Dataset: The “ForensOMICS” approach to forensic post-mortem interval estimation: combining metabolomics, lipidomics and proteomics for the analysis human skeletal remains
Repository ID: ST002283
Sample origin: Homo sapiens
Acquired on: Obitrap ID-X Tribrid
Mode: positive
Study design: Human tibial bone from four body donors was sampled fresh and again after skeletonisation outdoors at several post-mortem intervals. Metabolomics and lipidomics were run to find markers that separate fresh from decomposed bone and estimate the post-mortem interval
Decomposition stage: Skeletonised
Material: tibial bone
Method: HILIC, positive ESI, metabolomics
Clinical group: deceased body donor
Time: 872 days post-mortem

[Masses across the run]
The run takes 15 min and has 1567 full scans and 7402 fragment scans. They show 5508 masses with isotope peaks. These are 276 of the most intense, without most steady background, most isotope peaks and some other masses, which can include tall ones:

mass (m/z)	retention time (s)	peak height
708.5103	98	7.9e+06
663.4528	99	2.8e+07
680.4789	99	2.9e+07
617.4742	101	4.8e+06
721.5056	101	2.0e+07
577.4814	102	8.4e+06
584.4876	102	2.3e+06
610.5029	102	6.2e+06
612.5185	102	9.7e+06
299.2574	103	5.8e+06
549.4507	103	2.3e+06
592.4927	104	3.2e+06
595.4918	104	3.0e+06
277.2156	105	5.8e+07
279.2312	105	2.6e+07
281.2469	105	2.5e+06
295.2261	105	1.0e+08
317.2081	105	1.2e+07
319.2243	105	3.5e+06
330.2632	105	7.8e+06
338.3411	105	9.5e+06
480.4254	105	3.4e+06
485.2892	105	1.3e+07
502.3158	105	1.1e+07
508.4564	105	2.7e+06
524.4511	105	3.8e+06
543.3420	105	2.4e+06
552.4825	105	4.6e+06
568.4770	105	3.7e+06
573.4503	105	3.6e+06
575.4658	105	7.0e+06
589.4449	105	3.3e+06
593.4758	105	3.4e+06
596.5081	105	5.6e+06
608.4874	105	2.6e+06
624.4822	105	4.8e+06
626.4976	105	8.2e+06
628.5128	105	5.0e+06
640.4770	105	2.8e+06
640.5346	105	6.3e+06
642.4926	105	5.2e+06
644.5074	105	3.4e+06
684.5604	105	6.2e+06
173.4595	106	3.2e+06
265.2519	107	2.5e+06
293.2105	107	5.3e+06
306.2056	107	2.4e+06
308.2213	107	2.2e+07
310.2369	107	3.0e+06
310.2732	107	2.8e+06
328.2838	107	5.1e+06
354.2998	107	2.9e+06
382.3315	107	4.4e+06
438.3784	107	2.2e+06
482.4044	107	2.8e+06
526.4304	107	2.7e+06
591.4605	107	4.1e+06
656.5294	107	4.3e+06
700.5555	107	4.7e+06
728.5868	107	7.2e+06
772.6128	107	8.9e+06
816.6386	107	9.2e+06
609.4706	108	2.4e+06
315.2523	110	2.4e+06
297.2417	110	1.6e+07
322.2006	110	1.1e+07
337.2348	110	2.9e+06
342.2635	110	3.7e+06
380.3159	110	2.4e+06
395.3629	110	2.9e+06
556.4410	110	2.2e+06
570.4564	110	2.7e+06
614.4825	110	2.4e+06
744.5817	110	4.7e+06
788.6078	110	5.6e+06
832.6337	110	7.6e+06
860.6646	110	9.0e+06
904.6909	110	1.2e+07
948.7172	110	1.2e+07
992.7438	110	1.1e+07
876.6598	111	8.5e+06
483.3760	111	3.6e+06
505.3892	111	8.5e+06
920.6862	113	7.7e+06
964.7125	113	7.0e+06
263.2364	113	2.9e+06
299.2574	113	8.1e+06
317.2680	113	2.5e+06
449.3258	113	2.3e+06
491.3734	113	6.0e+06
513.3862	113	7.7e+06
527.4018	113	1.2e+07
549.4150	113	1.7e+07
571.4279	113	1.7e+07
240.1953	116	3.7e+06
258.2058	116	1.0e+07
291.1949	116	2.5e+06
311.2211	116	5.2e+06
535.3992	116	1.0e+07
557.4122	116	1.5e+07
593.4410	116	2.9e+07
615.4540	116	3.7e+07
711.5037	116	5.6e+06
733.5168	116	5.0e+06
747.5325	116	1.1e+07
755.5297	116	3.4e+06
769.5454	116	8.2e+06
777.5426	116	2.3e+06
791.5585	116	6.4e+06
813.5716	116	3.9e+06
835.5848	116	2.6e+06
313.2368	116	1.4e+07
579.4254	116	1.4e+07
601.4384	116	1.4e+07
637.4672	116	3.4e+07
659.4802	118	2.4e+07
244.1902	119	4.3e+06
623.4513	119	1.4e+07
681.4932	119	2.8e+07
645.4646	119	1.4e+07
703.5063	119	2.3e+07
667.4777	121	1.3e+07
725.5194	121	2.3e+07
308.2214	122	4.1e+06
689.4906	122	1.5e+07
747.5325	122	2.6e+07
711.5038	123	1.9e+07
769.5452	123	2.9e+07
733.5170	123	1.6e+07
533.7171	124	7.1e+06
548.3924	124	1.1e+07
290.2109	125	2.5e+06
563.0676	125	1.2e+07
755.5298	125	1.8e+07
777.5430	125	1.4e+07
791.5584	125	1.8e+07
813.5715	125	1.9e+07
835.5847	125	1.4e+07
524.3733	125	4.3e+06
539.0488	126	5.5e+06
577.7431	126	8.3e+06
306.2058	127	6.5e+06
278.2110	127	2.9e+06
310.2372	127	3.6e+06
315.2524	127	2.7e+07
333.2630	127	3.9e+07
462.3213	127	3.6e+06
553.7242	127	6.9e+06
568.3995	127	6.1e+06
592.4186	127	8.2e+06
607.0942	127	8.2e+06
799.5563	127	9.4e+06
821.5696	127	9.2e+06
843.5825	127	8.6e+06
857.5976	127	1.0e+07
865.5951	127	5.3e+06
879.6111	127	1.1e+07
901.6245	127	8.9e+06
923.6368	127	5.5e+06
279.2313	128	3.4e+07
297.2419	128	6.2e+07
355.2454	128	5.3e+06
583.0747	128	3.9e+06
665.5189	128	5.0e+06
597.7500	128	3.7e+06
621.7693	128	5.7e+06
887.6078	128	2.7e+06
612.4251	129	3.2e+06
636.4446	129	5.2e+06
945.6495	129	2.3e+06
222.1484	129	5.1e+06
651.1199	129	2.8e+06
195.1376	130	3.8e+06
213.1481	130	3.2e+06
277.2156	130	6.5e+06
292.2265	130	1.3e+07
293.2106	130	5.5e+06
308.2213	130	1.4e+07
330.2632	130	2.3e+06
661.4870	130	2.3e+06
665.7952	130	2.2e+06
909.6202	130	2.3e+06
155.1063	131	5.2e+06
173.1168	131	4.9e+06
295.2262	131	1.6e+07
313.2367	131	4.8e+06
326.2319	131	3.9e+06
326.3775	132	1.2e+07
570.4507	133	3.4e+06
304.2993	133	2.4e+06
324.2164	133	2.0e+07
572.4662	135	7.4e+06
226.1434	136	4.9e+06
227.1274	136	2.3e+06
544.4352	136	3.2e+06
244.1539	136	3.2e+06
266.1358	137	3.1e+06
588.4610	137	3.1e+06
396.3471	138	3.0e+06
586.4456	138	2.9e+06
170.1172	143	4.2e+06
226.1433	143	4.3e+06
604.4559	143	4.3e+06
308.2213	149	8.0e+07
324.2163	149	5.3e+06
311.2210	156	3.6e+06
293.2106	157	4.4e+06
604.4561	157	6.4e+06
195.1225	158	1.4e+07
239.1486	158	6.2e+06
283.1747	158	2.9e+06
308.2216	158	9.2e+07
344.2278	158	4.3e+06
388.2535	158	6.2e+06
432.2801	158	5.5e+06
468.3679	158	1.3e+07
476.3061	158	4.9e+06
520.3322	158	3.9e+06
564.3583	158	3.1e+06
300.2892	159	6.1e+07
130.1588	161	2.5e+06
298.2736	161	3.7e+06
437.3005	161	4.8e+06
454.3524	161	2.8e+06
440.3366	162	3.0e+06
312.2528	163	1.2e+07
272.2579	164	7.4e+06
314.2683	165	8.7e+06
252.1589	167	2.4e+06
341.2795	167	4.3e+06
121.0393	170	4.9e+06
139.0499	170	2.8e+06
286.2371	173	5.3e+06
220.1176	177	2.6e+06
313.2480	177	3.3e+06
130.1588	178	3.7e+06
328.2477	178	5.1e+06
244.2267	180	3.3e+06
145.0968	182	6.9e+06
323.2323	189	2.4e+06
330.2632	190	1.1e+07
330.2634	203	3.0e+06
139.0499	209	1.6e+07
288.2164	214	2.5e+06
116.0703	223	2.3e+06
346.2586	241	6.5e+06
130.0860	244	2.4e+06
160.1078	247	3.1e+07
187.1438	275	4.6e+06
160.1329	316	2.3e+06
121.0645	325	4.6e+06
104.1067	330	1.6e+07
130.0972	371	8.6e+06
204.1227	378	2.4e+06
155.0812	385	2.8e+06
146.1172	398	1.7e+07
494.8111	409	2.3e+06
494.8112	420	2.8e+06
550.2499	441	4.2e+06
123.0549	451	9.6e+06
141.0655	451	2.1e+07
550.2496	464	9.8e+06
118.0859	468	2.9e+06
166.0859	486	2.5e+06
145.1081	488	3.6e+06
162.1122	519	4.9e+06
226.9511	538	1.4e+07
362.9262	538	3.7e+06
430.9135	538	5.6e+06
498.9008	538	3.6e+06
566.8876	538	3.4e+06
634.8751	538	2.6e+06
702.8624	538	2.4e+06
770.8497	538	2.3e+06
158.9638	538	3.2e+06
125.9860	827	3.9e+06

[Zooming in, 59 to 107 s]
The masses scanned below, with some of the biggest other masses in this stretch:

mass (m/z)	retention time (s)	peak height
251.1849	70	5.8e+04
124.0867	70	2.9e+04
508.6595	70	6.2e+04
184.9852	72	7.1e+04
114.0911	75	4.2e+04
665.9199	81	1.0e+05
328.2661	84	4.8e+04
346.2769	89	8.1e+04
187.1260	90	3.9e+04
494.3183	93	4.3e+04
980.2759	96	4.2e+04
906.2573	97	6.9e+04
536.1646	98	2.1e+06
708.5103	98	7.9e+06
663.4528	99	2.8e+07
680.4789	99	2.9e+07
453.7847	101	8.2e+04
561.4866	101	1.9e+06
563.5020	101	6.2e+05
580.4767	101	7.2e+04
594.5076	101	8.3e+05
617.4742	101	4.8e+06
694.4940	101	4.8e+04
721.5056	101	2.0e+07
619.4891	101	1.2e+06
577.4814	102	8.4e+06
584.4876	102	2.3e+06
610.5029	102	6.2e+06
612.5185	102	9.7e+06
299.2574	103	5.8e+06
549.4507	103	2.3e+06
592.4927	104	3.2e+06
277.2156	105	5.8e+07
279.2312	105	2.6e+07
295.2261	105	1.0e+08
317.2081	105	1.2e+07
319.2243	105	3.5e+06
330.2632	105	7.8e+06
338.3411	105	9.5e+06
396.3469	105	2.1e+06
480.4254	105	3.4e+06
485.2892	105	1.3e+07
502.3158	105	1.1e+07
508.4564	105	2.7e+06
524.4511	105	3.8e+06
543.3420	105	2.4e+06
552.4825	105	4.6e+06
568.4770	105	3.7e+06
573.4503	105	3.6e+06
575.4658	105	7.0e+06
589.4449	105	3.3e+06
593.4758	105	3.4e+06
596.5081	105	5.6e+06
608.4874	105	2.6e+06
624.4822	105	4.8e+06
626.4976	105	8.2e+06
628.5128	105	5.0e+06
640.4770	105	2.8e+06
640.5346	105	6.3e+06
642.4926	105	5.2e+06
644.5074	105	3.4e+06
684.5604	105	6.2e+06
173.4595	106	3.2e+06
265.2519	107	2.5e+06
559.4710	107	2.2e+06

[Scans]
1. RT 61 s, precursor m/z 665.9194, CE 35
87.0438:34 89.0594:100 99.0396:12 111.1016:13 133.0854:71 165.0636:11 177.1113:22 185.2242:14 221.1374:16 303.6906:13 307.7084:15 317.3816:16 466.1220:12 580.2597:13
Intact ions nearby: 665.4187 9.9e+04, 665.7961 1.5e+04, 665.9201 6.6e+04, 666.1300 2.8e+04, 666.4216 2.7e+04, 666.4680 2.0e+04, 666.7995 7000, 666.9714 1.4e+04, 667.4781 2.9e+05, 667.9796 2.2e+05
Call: No confident formula. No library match. The spectrum may be mixed.

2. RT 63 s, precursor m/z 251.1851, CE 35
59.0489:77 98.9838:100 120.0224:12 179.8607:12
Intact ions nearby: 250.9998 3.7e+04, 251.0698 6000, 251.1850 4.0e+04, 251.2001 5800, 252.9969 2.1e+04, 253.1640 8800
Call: Ion formula probably C12H27O5+. This scan alone may not settle the call. Much of the strong signal is not assigned to this ion. The spectrum may be mixed.

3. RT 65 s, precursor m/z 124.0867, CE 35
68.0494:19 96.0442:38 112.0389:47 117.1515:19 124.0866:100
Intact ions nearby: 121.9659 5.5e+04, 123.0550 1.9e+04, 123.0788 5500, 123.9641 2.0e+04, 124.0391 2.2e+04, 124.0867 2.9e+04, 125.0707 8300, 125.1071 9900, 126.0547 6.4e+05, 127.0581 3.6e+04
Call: Ion formula probably C6H10N3+. This scan alone may not settle the call. The spectrum may be mixed.

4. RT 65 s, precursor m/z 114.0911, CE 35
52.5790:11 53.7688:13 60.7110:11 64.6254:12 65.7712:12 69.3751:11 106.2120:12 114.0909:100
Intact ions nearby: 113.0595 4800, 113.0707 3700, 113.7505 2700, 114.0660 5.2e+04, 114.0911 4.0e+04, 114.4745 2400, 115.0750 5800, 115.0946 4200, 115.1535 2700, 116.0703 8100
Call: The ion is C6H12NO+. This scan alone may not settle the call. The spectrum may be mixed.

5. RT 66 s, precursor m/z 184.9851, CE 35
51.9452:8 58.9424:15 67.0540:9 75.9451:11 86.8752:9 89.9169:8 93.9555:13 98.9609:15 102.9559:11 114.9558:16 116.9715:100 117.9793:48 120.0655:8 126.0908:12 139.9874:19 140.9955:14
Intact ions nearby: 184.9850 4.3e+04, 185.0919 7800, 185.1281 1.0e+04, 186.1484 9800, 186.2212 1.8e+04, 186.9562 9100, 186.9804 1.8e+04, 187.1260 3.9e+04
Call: Reads as inorganic or metal-containing ion.

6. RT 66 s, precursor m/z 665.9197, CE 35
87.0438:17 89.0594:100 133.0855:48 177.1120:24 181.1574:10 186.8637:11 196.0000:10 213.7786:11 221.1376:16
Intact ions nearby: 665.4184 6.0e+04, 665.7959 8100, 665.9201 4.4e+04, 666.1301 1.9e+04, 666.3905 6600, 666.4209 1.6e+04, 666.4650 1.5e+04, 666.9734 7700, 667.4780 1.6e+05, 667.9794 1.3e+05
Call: No confident formula. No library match. The spectrum may be mixed.

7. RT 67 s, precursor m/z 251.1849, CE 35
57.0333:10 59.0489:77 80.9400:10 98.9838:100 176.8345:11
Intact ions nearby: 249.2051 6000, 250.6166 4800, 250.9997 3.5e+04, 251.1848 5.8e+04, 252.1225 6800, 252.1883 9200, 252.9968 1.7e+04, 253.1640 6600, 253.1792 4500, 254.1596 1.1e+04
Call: Ion formula probably C12H27O5+. Much of the strong signal is not assigned to this ion.

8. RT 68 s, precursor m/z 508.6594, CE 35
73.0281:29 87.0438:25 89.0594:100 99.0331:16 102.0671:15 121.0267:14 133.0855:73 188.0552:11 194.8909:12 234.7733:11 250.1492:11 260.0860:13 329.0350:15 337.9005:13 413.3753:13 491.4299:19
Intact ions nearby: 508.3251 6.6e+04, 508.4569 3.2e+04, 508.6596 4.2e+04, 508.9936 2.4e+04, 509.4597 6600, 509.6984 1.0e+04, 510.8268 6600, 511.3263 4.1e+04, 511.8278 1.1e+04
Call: No confident formula. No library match. The spectrum may be mixed.

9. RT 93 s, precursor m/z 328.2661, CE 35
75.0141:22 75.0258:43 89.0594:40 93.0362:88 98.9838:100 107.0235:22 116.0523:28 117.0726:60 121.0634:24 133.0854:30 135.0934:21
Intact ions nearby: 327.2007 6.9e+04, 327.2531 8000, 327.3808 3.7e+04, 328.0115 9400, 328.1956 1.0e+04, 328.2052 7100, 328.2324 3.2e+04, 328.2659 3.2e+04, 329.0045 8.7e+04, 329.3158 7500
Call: No confident formula. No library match. The spectrum may be mixed.

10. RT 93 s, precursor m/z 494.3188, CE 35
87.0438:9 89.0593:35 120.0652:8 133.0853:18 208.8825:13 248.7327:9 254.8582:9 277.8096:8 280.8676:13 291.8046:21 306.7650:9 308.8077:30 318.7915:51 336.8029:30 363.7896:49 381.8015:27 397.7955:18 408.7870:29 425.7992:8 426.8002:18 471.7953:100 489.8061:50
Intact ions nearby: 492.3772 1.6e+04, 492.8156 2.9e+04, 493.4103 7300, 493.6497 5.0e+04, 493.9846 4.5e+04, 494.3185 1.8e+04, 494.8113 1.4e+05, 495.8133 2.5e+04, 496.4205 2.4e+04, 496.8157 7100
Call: No confident formula. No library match. The spectrum may be mixed.

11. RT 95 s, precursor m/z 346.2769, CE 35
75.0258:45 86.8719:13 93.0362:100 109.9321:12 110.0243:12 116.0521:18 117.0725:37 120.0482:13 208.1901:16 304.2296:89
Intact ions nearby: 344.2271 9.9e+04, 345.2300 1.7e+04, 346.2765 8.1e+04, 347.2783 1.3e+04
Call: Precursor loses C3H6 to 304.2296. Tentative formulas, best first: C19H40NO2S+ 0.21. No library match.

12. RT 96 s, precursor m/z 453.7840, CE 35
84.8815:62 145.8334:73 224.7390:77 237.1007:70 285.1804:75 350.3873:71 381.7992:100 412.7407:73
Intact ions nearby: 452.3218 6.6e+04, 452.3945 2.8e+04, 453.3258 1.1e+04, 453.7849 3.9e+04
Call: Reads as inorganic or metal-containing ion.

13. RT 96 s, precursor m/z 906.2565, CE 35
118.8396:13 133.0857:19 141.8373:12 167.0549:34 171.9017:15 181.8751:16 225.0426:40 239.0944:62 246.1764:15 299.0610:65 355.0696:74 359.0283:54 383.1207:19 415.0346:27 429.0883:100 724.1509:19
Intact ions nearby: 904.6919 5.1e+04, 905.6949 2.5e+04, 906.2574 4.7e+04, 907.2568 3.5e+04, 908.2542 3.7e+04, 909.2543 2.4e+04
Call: Reads as siloxane background ion.

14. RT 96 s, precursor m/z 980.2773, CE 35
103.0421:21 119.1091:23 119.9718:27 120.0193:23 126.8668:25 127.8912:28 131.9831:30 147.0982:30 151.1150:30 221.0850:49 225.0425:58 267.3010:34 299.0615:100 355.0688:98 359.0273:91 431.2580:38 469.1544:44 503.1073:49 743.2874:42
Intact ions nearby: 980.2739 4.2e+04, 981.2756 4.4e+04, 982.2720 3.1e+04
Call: Reads as siloxane background ion. This scan alone may not settle the call.

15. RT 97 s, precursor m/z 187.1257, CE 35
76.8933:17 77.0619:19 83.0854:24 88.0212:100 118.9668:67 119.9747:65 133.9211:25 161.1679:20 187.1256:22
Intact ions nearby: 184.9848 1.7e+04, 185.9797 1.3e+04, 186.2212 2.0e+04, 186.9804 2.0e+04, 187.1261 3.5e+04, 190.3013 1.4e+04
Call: The ion is C9H19N2S+. This scan alone may not settle the call. Much of the strong signal is not assigned to this ion.

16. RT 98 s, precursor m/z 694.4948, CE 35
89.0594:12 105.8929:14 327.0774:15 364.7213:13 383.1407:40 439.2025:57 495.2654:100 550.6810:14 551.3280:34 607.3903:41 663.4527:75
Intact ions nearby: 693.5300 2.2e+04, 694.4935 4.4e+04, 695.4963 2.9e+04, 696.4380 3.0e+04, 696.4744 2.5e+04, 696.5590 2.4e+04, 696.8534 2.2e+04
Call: Precursor loses CH5N to 663.4527. No confident formula. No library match.

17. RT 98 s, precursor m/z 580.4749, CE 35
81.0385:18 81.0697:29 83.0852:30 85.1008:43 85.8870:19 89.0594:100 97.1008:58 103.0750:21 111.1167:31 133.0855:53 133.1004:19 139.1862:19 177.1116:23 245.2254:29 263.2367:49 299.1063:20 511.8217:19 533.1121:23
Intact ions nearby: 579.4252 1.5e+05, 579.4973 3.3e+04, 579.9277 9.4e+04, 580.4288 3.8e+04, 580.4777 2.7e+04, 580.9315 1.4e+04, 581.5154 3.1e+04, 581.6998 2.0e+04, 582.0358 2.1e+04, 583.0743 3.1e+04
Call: Ion formula probably C31H66NO8+. This scan alone may not settle the call. The spectrum may be mixed.
Peak assignments:
m/z 81.0697 C6H9+
m/z 83.0852 C6H11+
m/z 85.1008 C6H13+
m/z 97.1008 C7H13+
m/z 103.0750 C5H11O2+
m/z 111.1167 C8H15+
m/z 133.1004 C10H13+
m/z 245.2254 C18H29+
m/z 263.2367 C18H31O+

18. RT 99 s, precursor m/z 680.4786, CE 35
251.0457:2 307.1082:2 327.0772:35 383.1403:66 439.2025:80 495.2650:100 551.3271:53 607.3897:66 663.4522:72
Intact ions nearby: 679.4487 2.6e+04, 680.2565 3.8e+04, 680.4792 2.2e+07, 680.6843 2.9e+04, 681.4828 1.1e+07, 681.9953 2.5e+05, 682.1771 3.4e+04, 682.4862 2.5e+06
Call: Tentatively Tris(2,4-di-tert-butylphenyl)phosphate, CC(C)(C)c1ccc(OP(=O)(Oc2ccc(C(C)(C)C)cc2C(C)(C)C)Oc2ccc(C(C)(C)C)cc2C(C)(C)C)c(C(C)(C)C)c1 (C42H63O4P, [M+NH4]+). Class: Organic phosphoric acids and derivatives.
Peak assignments:
m/z 327.0772 C18H16O4P+
m/z 383.1403 C22H24O4P+
m/z 439.2025 C26H32O4P+
m/z 495.2650 C30H40O4P+
m/z 551.3271 C34H48O4P+
m/z 607.3897 C38H56O4P+ (C4H11N lost)
m/z 663.4522 C42H64O4P+ (NH3 lost)
Structure candidates for C42H63O4P [M+NH4]+, most likely first:
Tris(2,4-di-tert-butylphenyl)phosphate, CC(C)(C)c1ccc(OP(=O)(Oc2ccc(C(C)(C)C)cc2C(C)(C)C)Oc2ccc(C(C)(C)C)cc2C(C)(C)C)c(C(C)(C)C)c1 61%
something else 39%

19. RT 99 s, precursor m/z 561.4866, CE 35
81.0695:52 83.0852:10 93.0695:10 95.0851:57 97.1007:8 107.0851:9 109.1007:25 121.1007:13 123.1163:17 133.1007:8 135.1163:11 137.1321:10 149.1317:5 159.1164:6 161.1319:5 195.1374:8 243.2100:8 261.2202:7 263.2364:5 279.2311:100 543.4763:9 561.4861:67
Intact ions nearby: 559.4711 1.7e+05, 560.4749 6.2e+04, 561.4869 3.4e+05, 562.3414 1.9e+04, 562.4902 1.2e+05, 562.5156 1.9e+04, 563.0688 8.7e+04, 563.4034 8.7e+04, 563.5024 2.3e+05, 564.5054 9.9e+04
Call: The ion is C36H65O4+.
Peak assignments:
m/z 81.0695 C6H9+
m/z 83.0852 C6H11+
m/z 93.0695 C7H9+
m/z 95.0851 C7H11+
m/z 97.1007 C7H13+
m/z 107.0851 C8H11+
m/z 109.1007 C8H13+
m/z 121.1007 C9H13+
m/z 123.1163 C9H15+
m/z 133.1007 C10H13+
m/z 135.1163 C10H15+
m/z 137.1321 C10H17+
m/z 149.1317 C11H17+
m/z 159.1164 C12H15+
m/z 161.1319 C12H17+
m/z 195.1374 C12H19O2+
m/z 243.2100 C18H27+
m/z 261.2202 C18H29O+
m/z 263.2364 C18H31O+
m/z 279.2311 C18H31O2+
m/z 543.4763 C36H63O3+ (H2O lost)
m/z 561.4861 C36H65O4+ (precursor)

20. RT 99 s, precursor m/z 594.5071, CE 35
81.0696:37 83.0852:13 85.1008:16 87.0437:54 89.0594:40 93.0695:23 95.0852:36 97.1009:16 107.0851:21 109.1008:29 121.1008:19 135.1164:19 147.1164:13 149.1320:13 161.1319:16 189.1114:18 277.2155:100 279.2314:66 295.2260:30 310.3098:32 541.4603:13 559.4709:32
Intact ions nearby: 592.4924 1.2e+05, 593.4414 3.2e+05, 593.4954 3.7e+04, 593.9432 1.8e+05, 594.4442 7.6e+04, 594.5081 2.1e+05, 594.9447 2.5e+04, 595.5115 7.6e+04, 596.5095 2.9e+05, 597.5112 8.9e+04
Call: The ion is C36H68NO5+.
Peak assignments:
m/z 81.0696 C6H9+
m/z 83.0852 C6H11+
m/z 85.1008 C6H13+
m/z 87.0437 C4H7O2+
m/z 93.0695 C7H9+
m/z 95.0852 C7H11+
m/z 97.1009 C7H13+
m/z 107.0851 C8H11+
m/z 109.1008 C8H13+
m/z 121.1008 C9H13+
m/z 135.1164 C10H15+
m/z 147.1164 C11H15+
m/z 149.1320 C11H17+
m/z 161.1319 C12H17+
m/z 189.1114 C9H17O4+
m/z 277.2155 C18H29O2+
m/z 279.2314 C18H31O2+
m/z 295.2260 C18H31O3+
m/z 310.3098 C20H40NO+
m/z 541.4603 C36H61O3+ (2 H2O + NH3 lost)
m/z 559.4709 C36H63O4+ (H2O + NH3 lost)

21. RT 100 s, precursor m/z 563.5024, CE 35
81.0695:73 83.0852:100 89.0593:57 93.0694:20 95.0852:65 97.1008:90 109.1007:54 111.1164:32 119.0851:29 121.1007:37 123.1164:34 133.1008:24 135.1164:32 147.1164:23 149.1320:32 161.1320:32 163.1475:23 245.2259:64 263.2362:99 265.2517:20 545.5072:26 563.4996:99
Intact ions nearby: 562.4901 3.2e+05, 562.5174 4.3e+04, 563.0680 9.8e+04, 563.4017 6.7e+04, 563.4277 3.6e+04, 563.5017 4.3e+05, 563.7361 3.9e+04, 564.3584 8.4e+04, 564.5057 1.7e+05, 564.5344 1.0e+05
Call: The ion is C36H67O4+.
Peak assignments:
m/z 81.0695 C6H9+
m/z 83.0852 C6H11+
m/z 93.0694 C7H9+
m/z 95.0852 C7H11+
m/z 97.1008 C7H13+
m/z 109.1007 C8H13+
m/z 111.1164 C8H15+
m/z 119.0851 C9H11+
m/z 121.1007 C9H13+
m/z 123.1164 C9H15+
m/z 133.1008 C10H13+
m/z 135.1164 C10H15+
m/z 147.1164 C11H15+
m/z 149.1320 C11H17+
m/z 161.1320 C12H17+
m/z 163.1475 C12H19+
m/z 245.2259 C18H29+
m/z 263.2362 C18H31O+
m/z 265.2517 C18H33O+
m/z 563.4996 C36H67O4+ (precursor)

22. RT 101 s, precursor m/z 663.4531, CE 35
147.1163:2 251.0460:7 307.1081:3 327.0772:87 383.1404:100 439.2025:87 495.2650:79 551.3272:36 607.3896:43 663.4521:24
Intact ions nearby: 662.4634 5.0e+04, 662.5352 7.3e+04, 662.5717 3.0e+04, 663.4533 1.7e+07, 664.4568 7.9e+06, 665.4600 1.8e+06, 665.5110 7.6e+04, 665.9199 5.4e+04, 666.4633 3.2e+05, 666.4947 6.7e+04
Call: Elutes with scan 18, and together they fit one molecule, C42H63O4P, as [M+NH4]+ there and [M+H]+ here. The ion is then C42H64O4P+.
Peak assignments:
m/z 251.0460 C12H12O4P+
m/z 327.0772 C18H16O4P+
m/z 383.1404 C22H24O4P+
m/z 439.2025 C26H32O4P+
m/z 495.2650 C30H40O4P+
m/z 551.3272 C34H48O4P+
m/z 607.3896 C38H56O4P+ (C4H8 lost)
m/z 663.4521 C42H64O4P+ (precursor)

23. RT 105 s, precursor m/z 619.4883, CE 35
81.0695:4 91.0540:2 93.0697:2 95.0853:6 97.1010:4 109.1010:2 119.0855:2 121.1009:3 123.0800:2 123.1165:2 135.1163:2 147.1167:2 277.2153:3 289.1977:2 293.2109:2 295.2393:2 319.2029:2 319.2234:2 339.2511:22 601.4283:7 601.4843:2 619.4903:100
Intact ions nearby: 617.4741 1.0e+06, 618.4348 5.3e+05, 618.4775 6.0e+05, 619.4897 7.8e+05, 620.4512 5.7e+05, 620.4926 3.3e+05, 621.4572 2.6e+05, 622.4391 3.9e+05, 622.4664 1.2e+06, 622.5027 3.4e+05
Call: Ion formula probably C36H68NaO6+.
Peak assignments:
m/z 81.0695 C6H9+
m/z 91.0540 C7H7+
m/z 93.0697 C7H9+
m/z 95.0853 C7H11+
m/z 97.1010 C7H13+
m/z 109.1010 C8H13+
m/z 119.0855 C9H11+
m/z 121.1009 C9H13+
m/z 123.0800 C8H11O+
m/z 123.1165 C9H15+
m/z 135.1163 C10H15+
m/z 147.1167 C11H15+
m/z 277.2153 C18H29O2+
m/z 293.2109 C18H29O3+
m/z 319.2234 C18H32NaO3+
m/z 339.2511 C20H35O4+
m/z 619.4903 C36H68NaO6+ (precursor)

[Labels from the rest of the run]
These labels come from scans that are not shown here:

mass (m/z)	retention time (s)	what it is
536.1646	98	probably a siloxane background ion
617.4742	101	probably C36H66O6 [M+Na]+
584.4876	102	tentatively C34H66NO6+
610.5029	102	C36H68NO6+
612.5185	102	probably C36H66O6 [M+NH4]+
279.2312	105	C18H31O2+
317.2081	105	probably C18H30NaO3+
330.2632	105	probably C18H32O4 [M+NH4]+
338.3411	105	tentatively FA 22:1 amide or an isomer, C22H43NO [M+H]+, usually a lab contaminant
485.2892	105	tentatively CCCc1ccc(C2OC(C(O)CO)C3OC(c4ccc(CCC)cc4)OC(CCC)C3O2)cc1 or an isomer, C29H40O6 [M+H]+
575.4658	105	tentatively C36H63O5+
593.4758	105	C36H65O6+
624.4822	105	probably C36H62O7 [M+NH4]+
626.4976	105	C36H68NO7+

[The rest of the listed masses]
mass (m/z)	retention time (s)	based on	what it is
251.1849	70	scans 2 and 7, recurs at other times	tentatively C12H27O5+ (the spectrum may be mixed) (perhaps background, or a peak's tail)
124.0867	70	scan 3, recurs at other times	tentatively C6H10N3+ (the spectrum may be mixed) (perhaps background, or a peak's tail)
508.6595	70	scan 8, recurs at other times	no label (perhaps background, or a peak's tail)
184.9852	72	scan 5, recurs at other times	probably an inorganic or metal-containing ion (perhaps background, or a peak's tail)
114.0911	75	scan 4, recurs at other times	probably C6H12NO+ (the spectrum may be mixed) (perhaps background, or a peak's tail)
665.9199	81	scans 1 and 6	no label
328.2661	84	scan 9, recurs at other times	no label (perhaps background, or a peak's tail)
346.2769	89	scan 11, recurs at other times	no label (perhaps background, or a peak's tail)
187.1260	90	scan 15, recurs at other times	probably C9H19N2S+ (the spectrum may be mixed) (perhaps background, or a peak's tail)
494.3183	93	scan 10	no label
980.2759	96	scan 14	probably a siloxane background ion
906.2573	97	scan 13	probably a siloxane background ion
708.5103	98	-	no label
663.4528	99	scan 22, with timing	probably [M+H]+ of the molecule that gives 680.4789 (tentatively Tris(2,4-di-tert-butylphenyl)phosphate), usually a lab contaminant
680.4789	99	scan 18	tentatively Tris(2,4-di-tert-butylphenyl)phosphate, C42H63O4P [M+NH4]+, usually a lab contaminant
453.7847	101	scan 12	probably an inorganic or metal-containing ion
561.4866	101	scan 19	C36H65O4+
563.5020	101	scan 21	C36H67O4+
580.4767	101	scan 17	tentatively C31H66NO8+ (the spectrum may be mixed)
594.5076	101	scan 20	C36H68NO5+
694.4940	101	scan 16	no label
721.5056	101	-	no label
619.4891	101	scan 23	tentatively C36H68NaO6+
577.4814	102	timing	probably [M+H-H2O]+ of the molecule that gives 612.5185 (C36H66O6)
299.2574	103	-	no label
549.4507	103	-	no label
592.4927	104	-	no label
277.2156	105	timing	probably [M+H-2H2O]+ of the molecule that gives 330.2632 (C18H32O4)
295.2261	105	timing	probably [M+H-H2O]+ of the molecule that gives 330.2632 (C18H32O4)
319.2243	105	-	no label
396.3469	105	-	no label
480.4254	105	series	probably a PEG-type polymer or detergent, in a series with steps of C2H4O
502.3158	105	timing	probably [M+NH4]+ of the molecule that gives 485.2892 (C29H40O6)
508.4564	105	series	probably a PEG-type polymer or detergent, in a series with steps of C2H4O
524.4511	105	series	probably a PEG-type polymer or detergent, in a series with steps of C2H4O
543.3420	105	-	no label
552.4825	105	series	probably a PEG-type polymer or detergent, in a series with steps of C2H4O
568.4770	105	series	probably a PEG-type polymer or detergent, in a series with steps of C2H4O
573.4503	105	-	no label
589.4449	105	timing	probably [2M+H]+ of the molecule that gives 317.2081 (C18H30O3)
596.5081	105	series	probably a PEG-type polymer or detergent, in a series with steps of C2H4O
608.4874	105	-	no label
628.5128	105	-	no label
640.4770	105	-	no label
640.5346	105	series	probably a PEG-type polymer or detergent, in a series with steps of C2H4O
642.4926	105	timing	probably [2M+NH4]+ of the molecule that gives 330.2632 (C18H32O4)
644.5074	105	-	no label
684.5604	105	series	probably a PEG-type polymer or detergent, in a series with steps of C2H4O
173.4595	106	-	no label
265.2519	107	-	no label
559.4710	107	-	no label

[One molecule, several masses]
- At 99 s, 2 masses probably come from one molecule, tentatively Tris(2,4-di-tert-butylphenyl)phosphate (C42H63O4P), usually a lab contaminant: 680.4789 [M+NH4]+ and 663.4528 [M+H]+.
- At 102 s, 2 masses probably come from one molecule, C36H66O6: 612.5185 [M+NH4]+ and 577.4814 [M+H-H2O]+.
- At 105 s, 2 masses probably come from one molecule, tentatively CCCc1ccc(C2OC(C(O)CO)C3OC(c4ccc(CCC)cc4)OC(CCC)C3O2)cc1 or an isomer (C29H40O6): 485.2892 [M+H]+ and 502.3158 [M+NH4]+.
- At 105 s, 4 masses probably come from one molecule, C18H32O4: 330.2632 [M+NH4]+, 295.2261 [M+H-H2O]+, 277.2156 [M+H-2H2O]+ and 642.4926 [2M+NH4]+.
- At 105 s, 2 masses probably come from one molecule, C18H30O3: 317.2081 [M+Na]+ and 589.4449 [2M+H]+.